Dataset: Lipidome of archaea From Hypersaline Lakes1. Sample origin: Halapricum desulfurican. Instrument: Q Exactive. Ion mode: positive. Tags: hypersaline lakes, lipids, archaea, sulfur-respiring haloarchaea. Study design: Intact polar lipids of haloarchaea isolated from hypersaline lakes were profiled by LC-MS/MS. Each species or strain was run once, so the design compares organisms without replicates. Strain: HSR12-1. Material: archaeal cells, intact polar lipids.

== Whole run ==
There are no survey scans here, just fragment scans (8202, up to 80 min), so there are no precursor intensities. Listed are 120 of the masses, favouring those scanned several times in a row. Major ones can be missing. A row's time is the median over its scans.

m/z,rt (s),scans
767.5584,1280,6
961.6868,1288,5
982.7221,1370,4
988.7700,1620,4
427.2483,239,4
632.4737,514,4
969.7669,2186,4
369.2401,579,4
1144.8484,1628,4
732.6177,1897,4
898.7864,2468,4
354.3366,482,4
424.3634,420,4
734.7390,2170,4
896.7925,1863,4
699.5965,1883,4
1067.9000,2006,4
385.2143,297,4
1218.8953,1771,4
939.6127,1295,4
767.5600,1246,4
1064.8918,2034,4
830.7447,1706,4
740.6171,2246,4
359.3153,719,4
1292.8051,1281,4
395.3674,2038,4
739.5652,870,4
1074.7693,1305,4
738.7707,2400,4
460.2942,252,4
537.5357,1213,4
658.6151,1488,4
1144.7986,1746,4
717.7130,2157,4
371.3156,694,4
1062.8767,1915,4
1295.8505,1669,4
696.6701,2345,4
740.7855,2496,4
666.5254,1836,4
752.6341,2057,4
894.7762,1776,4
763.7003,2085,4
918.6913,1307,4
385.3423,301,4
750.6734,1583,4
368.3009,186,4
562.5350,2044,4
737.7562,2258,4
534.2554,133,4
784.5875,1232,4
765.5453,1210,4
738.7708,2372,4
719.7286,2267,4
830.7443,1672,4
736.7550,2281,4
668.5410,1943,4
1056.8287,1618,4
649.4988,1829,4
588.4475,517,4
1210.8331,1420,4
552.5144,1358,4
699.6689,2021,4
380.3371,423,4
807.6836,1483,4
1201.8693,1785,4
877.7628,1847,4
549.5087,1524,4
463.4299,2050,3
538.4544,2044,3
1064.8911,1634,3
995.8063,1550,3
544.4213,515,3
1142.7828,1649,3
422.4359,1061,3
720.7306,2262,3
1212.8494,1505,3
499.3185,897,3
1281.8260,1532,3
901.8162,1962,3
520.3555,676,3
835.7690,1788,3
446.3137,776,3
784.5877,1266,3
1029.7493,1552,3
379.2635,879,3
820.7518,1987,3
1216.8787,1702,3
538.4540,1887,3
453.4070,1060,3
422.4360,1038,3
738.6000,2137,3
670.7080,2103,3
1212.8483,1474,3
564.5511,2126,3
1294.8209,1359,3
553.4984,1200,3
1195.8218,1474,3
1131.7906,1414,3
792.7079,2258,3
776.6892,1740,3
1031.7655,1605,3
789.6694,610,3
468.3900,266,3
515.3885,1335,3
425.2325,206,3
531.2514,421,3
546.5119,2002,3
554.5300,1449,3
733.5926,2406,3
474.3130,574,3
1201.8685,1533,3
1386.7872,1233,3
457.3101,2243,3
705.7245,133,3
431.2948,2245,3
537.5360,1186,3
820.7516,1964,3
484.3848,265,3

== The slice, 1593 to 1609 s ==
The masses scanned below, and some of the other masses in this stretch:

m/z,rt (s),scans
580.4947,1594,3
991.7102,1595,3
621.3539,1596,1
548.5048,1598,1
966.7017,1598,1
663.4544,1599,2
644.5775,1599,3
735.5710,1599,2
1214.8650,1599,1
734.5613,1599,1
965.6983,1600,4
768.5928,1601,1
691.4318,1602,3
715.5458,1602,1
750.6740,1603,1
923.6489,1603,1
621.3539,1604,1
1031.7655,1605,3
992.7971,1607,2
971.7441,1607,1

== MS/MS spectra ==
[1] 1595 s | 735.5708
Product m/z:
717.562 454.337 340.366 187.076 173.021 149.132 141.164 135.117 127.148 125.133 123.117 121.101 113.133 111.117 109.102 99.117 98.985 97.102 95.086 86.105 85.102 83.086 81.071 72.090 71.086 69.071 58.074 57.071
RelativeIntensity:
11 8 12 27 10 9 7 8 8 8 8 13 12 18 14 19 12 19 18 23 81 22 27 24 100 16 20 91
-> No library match. No confident formula. Losses from the precursor: H2O to 717.562. Fragments with one fitting formula: 127.148 C9H19+, 125.133 C9H17+, 123.117 C9H15+, 121.101 C9H13+, 113.133 C8H17+, 111.117 C8H15+, 109.102 C8H13+, 99.117 C7H15+, 97.102 C7H13+, 95.086 C7H11+, 85.102 C6H13+, 83.086 C6H11+, 81.071 C6H9+, 71.086 C5H11+.

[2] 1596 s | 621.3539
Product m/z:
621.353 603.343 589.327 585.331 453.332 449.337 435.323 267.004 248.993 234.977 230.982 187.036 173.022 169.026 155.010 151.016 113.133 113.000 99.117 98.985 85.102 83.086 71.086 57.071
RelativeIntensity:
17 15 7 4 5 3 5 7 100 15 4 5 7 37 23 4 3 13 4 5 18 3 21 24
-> Likely formula C27H58O11P2 ([M+H]+, ion C27H59O11P2+).
Peak formulas, by exact mass: m/z 621.353 C27H59O11P2+ (precursor); m/z 267.004 C4H13O9P2+; m/z 234.977 C3H9O8P2+; m/z 230.982 C4H9O7P2+; m/z 173.022 C3H10O6P+; m/z 169.026 C4H10O5P+; m/z 155.010 C3H8O5P+; m/z 113.000 CH6O4P+; m/z 98.985 H4O4P+; m/z 85.102 C6H13+; m/z 71.086 C5H11+; m/z 57.071 C4H9+

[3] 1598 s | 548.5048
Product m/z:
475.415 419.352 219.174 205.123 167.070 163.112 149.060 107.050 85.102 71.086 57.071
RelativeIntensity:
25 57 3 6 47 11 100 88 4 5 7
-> [M+NH4]+ of C35H62O3; probably Irganox 1076, CCCCCCCCCCCCCCCCCCOC(=O)CCc1cc(C(C)(C)C)c(O)c(C(C)(C)C)c1 or a near isomer. Class: Fatty Acyls.
Peak formulas, by exact mass: m/z 205.123 C13H17O2+; m/z 167.070 C9H11O3+; m/z 163.112 C11H15O+; m/z 149.060 C9H9O2+; m/z 107.050 C7H7O+; m/z 85.102 C6H13+; m/z 71.086 C5H11+; m/z 57.071 C4H9+

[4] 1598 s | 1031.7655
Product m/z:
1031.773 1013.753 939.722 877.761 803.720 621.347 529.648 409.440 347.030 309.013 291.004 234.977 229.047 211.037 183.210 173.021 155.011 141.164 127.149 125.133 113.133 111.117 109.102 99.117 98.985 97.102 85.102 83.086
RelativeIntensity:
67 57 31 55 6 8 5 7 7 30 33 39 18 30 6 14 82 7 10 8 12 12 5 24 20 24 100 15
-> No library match. No confident formula. Fragments with one fitting formula: 127.149 C9H19+, 125.133 C9H17+, 113.133 C8H17+, 111.117 C8H15+, 109.102 C8H13+, 99.117 C7H15+, 97.102 C7H13+, 85.102 C6H13+, 83.086 C6H11+.

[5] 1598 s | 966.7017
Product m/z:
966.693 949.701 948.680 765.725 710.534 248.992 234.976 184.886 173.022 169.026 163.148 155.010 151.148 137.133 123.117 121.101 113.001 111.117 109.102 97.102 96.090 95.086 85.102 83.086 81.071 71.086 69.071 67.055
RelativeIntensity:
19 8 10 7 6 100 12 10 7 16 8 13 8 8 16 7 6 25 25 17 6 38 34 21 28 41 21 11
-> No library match. No confident formula. Fragments with one fitting formula: 123.117 C9H15+, 121.101 C9H13+, 111.117 C8H15+, 109.102 C8H13+, 97.102 C7H13+, 95.086 C7H11+, 85.102 C6H13+, 83.086 C6H11+, 81.071 C6H9+, 71.086 C5H11+.

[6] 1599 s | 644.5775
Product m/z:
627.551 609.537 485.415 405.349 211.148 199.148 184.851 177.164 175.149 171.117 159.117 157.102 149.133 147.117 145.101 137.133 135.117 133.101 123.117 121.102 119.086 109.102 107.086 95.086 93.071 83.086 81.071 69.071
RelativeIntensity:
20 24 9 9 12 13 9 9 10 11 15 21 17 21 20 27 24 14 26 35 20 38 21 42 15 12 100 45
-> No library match. No confident formula. Fragments with one fitting formula: 171.117 C13H15+, 157.102 C12H13+, 149.133 C11H17+, 147.117 C11H15+, 137.133 C10H17+, 135.117 C10H15+, 123.117 C9H15+, 121.102 C9H13+, 109.102 C8H13+, 107.086 C8H11+, 95.086 C7H11+, 93.071 C7H9+, 83.086 C6H11+, 81.071 C6H9+.

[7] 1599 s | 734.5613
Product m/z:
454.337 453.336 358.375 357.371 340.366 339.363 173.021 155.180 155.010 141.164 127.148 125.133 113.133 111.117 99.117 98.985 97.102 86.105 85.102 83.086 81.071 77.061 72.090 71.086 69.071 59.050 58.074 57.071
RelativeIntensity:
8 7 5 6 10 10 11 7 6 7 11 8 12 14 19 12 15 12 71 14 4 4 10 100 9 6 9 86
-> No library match. No confident formula. Fragments with one fitting formula: 155.180 C11H23+, 141.164 C10H21+, 127.148 C9H19+, 125.133 C9H17+, 113.133 C8H17+, 111.117 C8H15+, 99.117 C7H15+, 97.102 C7H13+, 85.102 C6H13+, 83.086 C6H11+.

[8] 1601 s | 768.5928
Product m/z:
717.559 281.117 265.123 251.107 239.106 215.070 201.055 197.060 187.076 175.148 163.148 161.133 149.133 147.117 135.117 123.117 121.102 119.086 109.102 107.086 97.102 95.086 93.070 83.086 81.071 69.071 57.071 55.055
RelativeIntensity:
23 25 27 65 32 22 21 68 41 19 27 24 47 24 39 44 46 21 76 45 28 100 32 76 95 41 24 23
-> Likely formula C51H74O4 ([M+NH4]+, ion C51H78NO4+).
Peak formulas, by exact mass: m/z 215.070 C13H11O3+; m/z 201.055 C12H9O3+; m/z 197.060 C13H9O2+; m/z 187.076 C12H11O2+; m/z 175.148 C13H19+; m/z 163.148 C12H19+; m/z 161.133 C12H17+; m/z 149.133 C11H17+; m/z 147.117 C11H15+; m/z 135.117 C10H15+; m/z 123.117 C9H15+; m/z 121.102 C9H13+; m/z 119.086 C9H11+; m/z 109.102 C8H13+; m/z 107.086 C8H11+; m/z 97.102 C7H13+; m/z 95.086 C7H11+; m/z 93.070 C7H9+; m/z 83.086 C6H11+; m/z 81.071 C6H9+; m/z 69.071 C5H9+; m/z 57.071 C4H9+; m/z 55.055 C4H7+

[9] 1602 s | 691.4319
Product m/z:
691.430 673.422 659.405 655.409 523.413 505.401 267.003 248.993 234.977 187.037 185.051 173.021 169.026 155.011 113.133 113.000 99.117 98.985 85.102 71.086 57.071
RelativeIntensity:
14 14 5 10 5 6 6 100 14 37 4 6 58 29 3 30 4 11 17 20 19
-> Tentative composition C32H69O11P2+.
Peak formulas, by exact mass: m/z 691.430 C32H69O11P2+ (precursor); m/z 673.422 C32H67O10P2+ (loss of H2O); m/z 267.003 C4H13O9P2+; m/z 248.993 C4H11O8P2+; m/z 187.037 C4H12O6P+; m/z 173.021 C3H10O6P+; m/z 169.026 C4H10O5P+; m/z 155.011 C3H8O5P+; m/z 113.000 CH6O4P+; m/z 99.117 C7H15+; m/z 98.985 H4O4P+; m/z 85.102 C6H13+; m/z 71.086 C5H11+; m/z 57.071 C4H9+
Structure candidates for C32H68O11P2 [M+H]+, most likely first: COP(=O)(O)OCC(O)COP(=O)(O)OCC(COCCC(C)CCCC(C)CCCC(C)C)OCCC(C)CCCC(C)C (in silico) 12%; none of these 88%

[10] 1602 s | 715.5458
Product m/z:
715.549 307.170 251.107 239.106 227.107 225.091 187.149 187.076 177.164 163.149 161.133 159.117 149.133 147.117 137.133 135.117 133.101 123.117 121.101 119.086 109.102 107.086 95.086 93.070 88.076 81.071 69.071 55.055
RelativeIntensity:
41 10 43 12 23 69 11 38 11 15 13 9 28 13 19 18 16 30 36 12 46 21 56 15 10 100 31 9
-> Tentative composition C51H71O2+.
Peak formulas, by exact mass: m/z 715.549 C51H71O2+ (precursor); m/z 251.107 C17H15O2+; m/z 225.091 C15H13O2+; m/z 187.149 C14H19+; m/z 187.076 C12H11O2+; m/z 177.164 C13H21+; m/z 163.149 C12H19+; m/z 161.133 C12H17+; m/z 159.117 C12H15+; m/z 149.133 C11H17+; m/z 147.117 C11H15+; m/z 137.133 C10H17+; m/z 135.117 C10H15+; m/z 133.101 C10H13+; m/z 123.117 C9H15+; m/z 121.101 C9H13+; m/z 119.086 C9H11+; m/z 109.102 C8H13+; m/z 107.086 C8H11+; m/z 95.086 C7H11+; m/z 93.070 C7H9+; m/z 81.071 C6H9+; m/z 69.071 C5H9+; m/z 55.055 C4H7+

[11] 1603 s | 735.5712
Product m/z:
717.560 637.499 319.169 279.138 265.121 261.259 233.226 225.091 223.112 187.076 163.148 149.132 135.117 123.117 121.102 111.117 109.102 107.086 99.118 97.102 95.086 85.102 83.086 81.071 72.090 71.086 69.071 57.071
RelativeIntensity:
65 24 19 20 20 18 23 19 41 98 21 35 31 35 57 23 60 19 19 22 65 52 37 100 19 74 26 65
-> Tentative composition C51H75O3+. Another ion of the same compound would help confirm this.
Peak formulas, by exact mass: m/z 637.499 C45H65O2+ (loss of C6H10O); m/z 261.259 C19H33+; m/z 225.091 C15H13O2+; m/z 223.112 C16H15O+; m/z 187.076 C12H11O2+; m/z 163.148 C12H19+; m/z 149.132 C11H17+; m/z 135.117 C10H15+; m/z 123.117 C9H15+; m/z 121.102 C9H13+; m/z 111.117 C8H15+; m/z 109.102 C8H13+; m/z 107.086 C8H11+; m/z 99.118 C7H15+; m/z 97.102 C7H13+; m/z 95.086 C7H11+; m/z 85.102 C6H13+; m/z 83.086 C6H11+; m/z 81.071 C6H9+; m/z 71.086 C5H11+; m/z 69.071 C5H9+; m/z 57.071 C4H9+

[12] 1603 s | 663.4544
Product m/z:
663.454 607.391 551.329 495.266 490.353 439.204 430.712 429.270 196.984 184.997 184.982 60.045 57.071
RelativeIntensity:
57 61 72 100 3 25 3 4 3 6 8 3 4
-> [M+H]+ of C42H63O4P, probably Tris(2,4-di-tert-butylphenyl)phosphate, CC(C)(C)c1ccc(OP(=O)(Oc2ccc(C(C)(C)C)cc2C(C)(C)C)Oc2ccc(C(C)(C)C)cc2C(C)(C)C)c(C(C)(C)C)c1.

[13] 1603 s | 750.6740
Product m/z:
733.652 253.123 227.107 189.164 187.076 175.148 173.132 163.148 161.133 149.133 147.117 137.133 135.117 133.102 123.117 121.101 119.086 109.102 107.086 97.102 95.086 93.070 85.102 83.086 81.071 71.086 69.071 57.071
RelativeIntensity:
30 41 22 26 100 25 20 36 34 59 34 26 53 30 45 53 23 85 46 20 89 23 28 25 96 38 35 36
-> Tentative composition C43H93NO6P+. Another ion of the same compound would help confirm this.
Peak formulas, by exact mass: m/z 733.652 C43H90O6P+ (loss of NH3); m/z 189.164 C14H21+; m/z 175.148 C13H19+; m/z 173.132 C13H17+; m/z 163.148 C12H19+; m/z 161.133 C12H17+; m/z 149.133 C11H17+; m/z 147.117 C11H15+; m/z 137.133 C10H17+; m/z 135.117 C10H15+; m/z 133.102 C10H13+; m/z 123.117 C9H15+; m/z 121.101 C9H13+; m/z 119.086 C9H11+; m/z 109.102 C8H13+; m/z 107.086 C8H11+; m/z 97.102 C7H13+; m/z 95.086 C7H11+; m/z 93.070 C7H9+; m/z 85.102 C6H13+; m/z 83.086 C6H11+; m/z 81.071 C6H9+; m/z 71.086 C5H11+; m/z 69.071 C5H9+; m/z 57.071 C4H9+

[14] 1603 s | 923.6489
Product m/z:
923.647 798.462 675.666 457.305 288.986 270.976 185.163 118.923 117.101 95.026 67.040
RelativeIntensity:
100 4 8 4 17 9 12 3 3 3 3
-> Likely formula C47H98O11P2 ([M+Na]+, ion C47H98NaO11P2+). Another ion of the same compound would help confirm this.
Peak formulas, by exact mass: m/z 923.647 C47H98NaO11P2+ (precursor); m/z 675.666 C43H88NaO3+; m/z 288.986 C4H12NaO9P2+; m/z 270.976 C4H10NaO8P2+

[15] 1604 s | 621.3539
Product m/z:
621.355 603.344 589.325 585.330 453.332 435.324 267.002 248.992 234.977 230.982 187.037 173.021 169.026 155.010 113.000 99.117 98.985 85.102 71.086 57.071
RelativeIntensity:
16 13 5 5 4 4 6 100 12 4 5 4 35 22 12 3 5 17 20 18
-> Likely formula C27H58O11P2 ([M+H]+, ion C27H59O11P2+).
Peak formulas, by exact mass: m/z 621.355 C27H59O11P2+ (precursor); m/z 603.344 C27H57O10P2+ (loss of H2O); m/z 234.977 C3H9O8P2+; m/z 187.037 C4H12O6P+; m/z 169.026 C4H10O5P+; m/z 155.010 C3H8O5P+; m/z 113.000 CH6O4P+; m/z 98.985 H4O4P+; m/z 85.102 C6H13+; m/z 71.086 C5H11+; m/z 57.071 C4H9+

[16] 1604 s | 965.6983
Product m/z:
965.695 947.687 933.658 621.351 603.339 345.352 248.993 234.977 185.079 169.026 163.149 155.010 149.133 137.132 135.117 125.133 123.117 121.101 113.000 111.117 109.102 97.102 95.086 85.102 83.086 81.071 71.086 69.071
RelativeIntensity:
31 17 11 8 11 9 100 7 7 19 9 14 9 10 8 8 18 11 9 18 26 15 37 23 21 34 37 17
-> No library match. No confident formula. Fragments with one fitting formula: 163.149 C12H19+, 125.133 C9H17+, 123.117 C9H15+, 121.101 C9H13+, 111.117 C8H15+, 109.102 C8H13+, 97.102 C7H13+, 95.086 C7H11+, 85.102 C6H13+, 83.086 C6H11+, 81.071 C6H9+, 71.086 C5H11+, 69.071 C5H9+.

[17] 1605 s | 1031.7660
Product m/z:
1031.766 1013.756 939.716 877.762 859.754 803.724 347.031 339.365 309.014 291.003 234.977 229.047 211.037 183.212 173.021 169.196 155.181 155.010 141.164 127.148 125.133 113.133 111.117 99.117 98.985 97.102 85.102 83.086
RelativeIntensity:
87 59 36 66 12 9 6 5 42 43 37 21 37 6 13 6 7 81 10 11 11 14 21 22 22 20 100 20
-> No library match. No confident formula. Fragments with one fitting formula: 169.196 C12H25+, 155.181 C11H23+, 141.164 C10H21+, 127.148 C9H19+, 125.133 C9H17+, 113.133 C8H17+, 111.117 C8H15+, 99.117 C7H15+, 97.102 C7H13+, 85.102 C6H13+, 83.086 C6H11+.

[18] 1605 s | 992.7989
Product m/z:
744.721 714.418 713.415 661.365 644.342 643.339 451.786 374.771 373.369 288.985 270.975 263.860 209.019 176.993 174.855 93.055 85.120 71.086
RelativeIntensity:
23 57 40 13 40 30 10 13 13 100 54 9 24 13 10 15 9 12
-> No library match. No confident formula. Fragments with one fitting formula: 93.055 C3H9O3+, 71.086 C5H11+.

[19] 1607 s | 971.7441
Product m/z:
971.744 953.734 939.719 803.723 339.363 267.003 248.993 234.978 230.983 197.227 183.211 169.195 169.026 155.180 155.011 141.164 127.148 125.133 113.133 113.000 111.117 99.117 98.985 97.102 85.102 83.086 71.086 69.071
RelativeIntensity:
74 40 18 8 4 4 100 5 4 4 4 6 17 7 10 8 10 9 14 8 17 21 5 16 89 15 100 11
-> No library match. No confident formula. Fragments with one fitting formula: 127.148 C9H19+, 125.133 C9H17+, 113.133 C8H17+, 111.117 C8H15+, 99.117 C7H15+, 97.102 C7H13+, 85.102 C6H13+, 83.086 C6H11+.

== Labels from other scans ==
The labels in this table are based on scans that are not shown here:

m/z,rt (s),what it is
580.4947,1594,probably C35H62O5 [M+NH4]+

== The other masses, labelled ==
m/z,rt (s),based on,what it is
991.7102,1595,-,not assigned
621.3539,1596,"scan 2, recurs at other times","probably C27H58O11P2 [M+H]+ (perhaps background, or a peak's tail)"
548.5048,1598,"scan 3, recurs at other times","likely Irganox 1076 or an isomer, C35H62O3 [M+NH4]+, usually a lab contaminant (perhaps background, or a peak's tail)"
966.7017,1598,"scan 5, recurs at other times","not assigned (perhaps background, or a peak's tail)"
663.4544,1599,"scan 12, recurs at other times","likely Tris(2,4-di-tert-butylphenyl)phosphate, C42H63O4P [M+H]+, usually a lab contaminant (perhaps background, or a peak's tail)"
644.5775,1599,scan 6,not assigned
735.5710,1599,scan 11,tentatively C51H75O3+
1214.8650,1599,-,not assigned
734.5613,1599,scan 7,not assigned
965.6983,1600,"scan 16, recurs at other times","not assigned (perhaps background, or a peak's tail)"
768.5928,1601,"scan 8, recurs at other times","probably C51H74O4 [M+NH4]+ (perhaps background, or a peak's tail)"
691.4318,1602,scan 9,tentatively C32H69O11P2+
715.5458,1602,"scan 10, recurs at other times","tentatively C51H71O2+ (perhaps background, or a peak's tail)"
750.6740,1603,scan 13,tentatively C43H93NO6P+
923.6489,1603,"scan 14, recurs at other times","probably C47H98O11P2 [M+Na]+ (perhaps background, or a peak's tail)"
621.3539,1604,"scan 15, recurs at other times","probably C27H58O11P2 [M+H]+ (perhaps background, or a peak's tail)"
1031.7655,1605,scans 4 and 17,not assigned
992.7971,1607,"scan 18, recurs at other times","not assigned (perhaps background, or a peak's tail)"
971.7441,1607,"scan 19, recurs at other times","not assigned (perhaps background, or a peak's tail)"